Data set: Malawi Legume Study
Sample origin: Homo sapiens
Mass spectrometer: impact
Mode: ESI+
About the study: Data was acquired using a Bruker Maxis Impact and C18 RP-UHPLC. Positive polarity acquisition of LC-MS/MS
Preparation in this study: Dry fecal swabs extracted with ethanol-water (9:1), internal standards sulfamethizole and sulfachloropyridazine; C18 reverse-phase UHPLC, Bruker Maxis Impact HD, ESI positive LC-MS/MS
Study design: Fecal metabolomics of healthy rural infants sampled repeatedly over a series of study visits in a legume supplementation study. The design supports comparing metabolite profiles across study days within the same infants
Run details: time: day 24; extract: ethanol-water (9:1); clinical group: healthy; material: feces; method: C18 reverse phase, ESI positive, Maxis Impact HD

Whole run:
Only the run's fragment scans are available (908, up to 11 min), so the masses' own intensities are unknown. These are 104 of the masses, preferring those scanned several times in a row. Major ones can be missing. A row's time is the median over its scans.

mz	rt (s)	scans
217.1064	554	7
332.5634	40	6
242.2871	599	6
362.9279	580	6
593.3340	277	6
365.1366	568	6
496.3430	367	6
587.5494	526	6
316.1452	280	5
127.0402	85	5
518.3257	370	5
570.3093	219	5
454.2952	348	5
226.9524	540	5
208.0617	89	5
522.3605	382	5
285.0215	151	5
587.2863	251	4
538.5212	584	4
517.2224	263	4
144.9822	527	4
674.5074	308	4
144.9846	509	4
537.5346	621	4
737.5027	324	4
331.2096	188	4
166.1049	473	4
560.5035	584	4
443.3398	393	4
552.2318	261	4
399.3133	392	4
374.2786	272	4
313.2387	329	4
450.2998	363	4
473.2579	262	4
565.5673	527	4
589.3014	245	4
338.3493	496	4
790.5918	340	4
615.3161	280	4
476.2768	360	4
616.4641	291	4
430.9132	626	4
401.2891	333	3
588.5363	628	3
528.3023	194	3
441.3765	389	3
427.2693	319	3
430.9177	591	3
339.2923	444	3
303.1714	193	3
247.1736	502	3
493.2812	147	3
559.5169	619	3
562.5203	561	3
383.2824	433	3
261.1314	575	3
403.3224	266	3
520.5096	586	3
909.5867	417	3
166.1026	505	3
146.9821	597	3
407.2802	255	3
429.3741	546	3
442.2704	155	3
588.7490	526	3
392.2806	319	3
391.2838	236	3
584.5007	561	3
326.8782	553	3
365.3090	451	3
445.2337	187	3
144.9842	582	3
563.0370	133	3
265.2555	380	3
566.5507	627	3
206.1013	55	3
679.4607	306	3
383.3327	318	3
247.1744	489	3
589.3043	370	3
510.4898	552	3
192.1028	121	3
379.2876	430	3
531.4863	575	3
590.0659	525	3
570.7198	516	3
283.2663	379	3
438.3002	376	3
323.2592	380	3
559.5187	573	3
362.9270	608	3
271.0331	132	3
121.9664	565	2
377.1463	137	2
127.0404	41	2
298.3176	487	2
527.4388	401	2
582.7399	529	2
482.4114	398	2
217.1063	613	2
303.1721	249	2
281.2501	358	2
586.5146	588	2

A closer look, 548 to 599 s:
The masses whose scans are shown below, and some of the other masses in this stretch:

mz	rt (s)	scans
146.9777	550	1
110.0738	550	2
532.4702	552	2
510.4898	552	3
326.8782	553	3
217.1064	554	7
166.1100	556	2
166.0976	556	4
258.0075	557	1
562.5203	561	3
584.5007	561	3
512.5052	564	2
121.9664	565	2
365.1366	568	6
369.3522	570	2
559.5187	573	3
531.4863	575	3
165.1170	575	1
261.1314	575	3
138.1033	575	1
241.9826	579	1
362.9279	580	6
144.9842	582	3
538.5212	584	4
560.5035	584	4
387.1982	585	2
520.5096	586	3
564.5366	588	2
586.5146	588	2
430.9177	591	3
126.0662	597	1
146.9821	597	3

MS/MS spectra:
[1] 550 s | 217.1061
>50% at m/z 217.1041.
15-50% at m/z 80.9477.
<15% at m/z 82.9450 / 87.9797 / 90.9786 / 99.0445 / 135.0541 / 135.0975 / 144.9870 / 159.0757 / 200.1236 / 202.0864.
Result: Reads as inorganic or metal-containing ion. Confidence 0.80.

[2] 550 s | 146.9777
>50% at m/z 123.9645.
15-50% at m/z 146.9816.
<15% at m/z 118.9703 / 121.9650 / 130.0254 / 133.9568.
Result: Reads as inorganic or metal-containing ion. Confidence 0.80.

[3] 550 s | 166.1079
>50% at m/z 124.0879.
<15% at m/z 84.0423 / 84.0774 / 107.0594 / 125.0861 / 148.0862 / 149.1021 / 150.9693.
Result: No confident match or formula.

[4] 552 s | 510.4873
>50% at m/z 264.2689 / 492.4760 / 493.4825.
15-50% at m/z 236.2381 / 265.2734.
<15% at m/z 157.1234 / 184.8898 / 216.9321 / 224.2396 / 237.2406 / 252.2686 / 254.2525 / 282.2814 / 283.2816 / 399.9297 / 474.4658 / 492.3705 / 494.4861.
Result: Fragments are those of a ceramide. Mass fits Cer 32:1;O2, C32H63NO3, as [M+H]+.
Annotated peaks: 236.2381 = C16H30N+; 252.2686 = C17H34N+; 264.2689 = C18H34N+; 282.2814 = C18H36NO+; 474.4658 = C32H60NO+; 492.4760 = C32H62NO2+

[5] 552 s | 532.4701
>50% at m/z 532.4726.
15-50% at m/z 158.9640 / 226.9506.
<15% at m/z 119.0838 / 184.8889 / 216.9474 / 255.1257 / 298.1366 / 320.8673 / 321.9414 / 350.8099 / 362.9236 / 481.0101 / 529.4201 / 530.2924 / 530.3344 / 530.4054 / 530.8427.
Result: Appears at about the same time as scan 4, and the two masses fit one molecule, C32H63NO3, as [M+H]+ there and [M+Na]+ here. That would make the ion C32H63NNaO3+.

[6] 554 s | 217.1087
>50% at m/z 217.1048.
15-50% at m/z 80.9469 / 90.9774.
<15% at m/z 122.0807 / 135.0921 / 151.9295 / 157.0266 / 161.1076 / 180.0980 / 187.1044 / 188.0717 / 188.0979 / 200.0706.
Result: Reads as inorganic or metal-containing ion. A better scan would help confirm this. Confidence 0.71.

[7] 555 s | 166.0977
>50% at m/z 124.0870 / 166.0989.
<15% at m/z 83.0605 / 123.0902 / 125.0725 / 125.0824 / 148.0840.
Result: C8H12N3O+; most likely C8H11N3O as [M+H]+. No structure assigned. Confidence 0.87. Class: Organonitrogen compounds. A better scan would help confirm this.
Annotated peaks: 83.0605 = C4H7N2+; 124.0870 = C6H10N3+; 166.0989 = C8H12N3O+ precursor

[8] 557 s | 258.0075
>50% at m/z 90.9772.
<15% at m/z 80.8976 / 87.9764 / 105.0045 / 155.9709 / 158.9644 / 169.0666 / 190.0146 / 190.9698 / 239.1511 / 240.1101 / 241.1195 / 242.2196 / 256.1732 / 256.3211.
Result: Reads as inorganic or metal-containing ion. Confidence 0.80.

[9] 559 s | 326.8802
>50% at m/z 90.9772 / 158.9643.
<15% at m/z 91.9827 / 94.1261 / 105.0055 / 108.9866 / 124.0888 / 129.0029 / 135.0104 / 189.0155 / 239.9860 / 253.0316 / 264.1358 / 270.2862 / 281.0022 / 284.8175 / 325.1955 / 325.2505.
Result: Reads as inorganic or metal-containing ion. A better scan would help confirm this. Confidence 0.59.

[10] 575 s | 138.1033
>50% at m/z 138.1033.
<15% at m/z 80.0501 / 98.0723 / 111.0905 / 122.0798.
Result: C7H12N3+; most likely C7H11N3 as [M+H]+. No structure assigned. Confidence 0.90.
Annotated peaks: 80.0501 = C5H6N+; 98.0723 = C4H8N3+; 111.0905 = C6H11N2+; 138.1033 = C7H12N3+ precursor
Structure candidates for C7H11N3 [M+H]+, most likely first: 5-amino-4-ethyl-2,3-dihydropyrrole-4-carbonitrile, CCC1(C#N)CCN=C1N 0.12; 6-ethyl-2-methylpyrimidin-4-amine, CCc1cc(N)nc(C)n1 0.04; 1,2-diazabicyclo[3.2.1]octane-3-carbonitrile, N#CC1CC2CCN(C2)N1 0.04; none of these 0.80

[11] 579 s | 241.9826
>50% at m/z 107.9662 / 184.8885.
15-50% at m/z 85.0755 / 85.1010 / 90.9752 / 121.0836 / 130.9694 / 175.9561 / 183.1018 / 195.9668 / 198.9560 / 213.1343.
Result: Unknown.

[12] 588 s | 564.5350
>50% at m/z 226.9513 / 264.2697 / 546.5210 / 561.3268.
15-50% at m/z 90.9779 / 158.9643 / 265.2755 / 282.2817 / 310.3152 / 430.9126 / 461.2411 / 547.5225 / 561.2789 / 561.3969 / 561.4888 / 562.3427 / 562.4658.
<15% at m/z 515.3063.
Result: ceramide; Cer 18:1;O2/18:1; C36H69NO3; [M+H]+. Double-bond positions are not determined.
Annotated peaks: 264.2697 = C18H34N+; 546.5210 = C36H68NO2+

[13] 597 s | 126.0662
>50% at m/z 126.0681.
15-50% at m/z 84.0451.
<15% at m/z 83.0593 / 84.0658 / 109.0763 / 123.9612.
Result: C5H8N3O+; most likely C5H7N3O as [M+H]+. No structure assigned. Confidence 0.98.
Annotated peaks: 83.0593 = C4H7N2+; 84.0451 = C4H6NO+
Structure candidates for C5H7N3O [M+H]+, most likely first: 2-amino-4-hydroxy-6-methylpyrimidine, Cc1cc(O)nc(N)n1 0.34; 1-Methylcytosine, Cn1ccc(N)nc1=O 0.14; none of these 0.52

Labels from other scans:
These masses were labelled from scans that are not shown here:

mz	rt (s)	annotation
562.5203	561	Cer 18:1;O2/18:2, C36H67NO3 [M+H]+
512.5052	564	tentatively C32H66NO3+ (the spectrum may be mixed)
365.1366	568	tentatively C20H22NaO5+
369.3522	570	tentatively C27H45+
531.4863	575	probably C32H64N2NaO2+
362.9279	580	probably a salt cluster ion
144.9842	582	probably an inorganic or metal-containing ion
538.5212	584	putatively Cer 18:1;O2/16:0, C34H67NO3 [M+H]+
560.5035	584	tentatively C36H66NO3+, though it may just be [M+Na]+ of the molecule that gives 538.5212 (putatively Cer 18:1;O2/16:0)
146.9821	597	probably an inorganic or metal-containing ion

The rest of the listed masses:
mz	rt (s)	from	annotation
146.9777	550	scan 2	probably an inorganic or metal-containing ion
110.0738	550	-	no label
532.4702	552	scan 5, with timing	probably [M+Na]+ of the molecule that gives 510.4898 (Cer 32:1;O2)
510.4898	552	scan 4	Cer 32:1;O2, C32H63NO3 [M+H]+
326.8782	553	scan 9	probably an inorganic or metal-containing ion
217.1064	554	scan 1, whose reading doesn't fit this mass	no label
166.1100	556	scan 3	no label
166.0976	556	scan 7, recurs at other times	probably C8H11N3O [M+H]+ (perhaps background, or a peak's tail)
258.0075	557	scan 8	probably an inorganic or metal-containing ion
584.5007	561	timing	probably [M+Na]+ of the molecule that gives 562.5203 (Cer 18:1;O2/18:2)
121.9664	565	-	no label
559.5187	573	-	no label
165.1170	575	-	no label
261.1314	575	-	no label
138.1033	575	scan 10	probably C7H11N3 [M+H]+
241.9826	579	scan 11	no label
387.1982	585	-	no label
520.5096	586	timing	probably [M+H-H2O]+ of the molecule that gives 538.5212 (putatively Cer 18:1;O2/16:0)
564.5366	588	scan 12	Cer 18:1;O2/18:1, C36H69NO3 [M+H]+
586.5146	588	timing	probably [M+Na]+ of the molecule that gives 564.5366 (Cer 18:1;O2/18:1)
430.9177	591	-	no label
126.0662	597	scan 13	probably C5H7N3O [M+H]+

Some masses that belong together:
- At 552 s, 2 masses probably come from one molecule, Cer 32:1;O2 (C32H63NO3): 510.4898 [M+H]+ and 532.4702 [M+Na]+.
- At 561 s, 2 masses probably come from one molecule, Cer 18:1;O2/18:2 (C36H67NO3): 562.5203 [M+H]+ and 584.5007 [M+Na]+.
- At 584 s, 2 masses probably come from one molecule, putatively Cer 18:1;O2/16:0 (C34H67NO3): 538.5212 [M+H]+ and 520.5096 [M+H-H2O]+.
- At 588 s, 2 masses probably come from one molecule, Cer 18:1;O2/18:1 (C36H69NO3): 564.5366 [M+H]+ and 586.5146 [M+Na]+.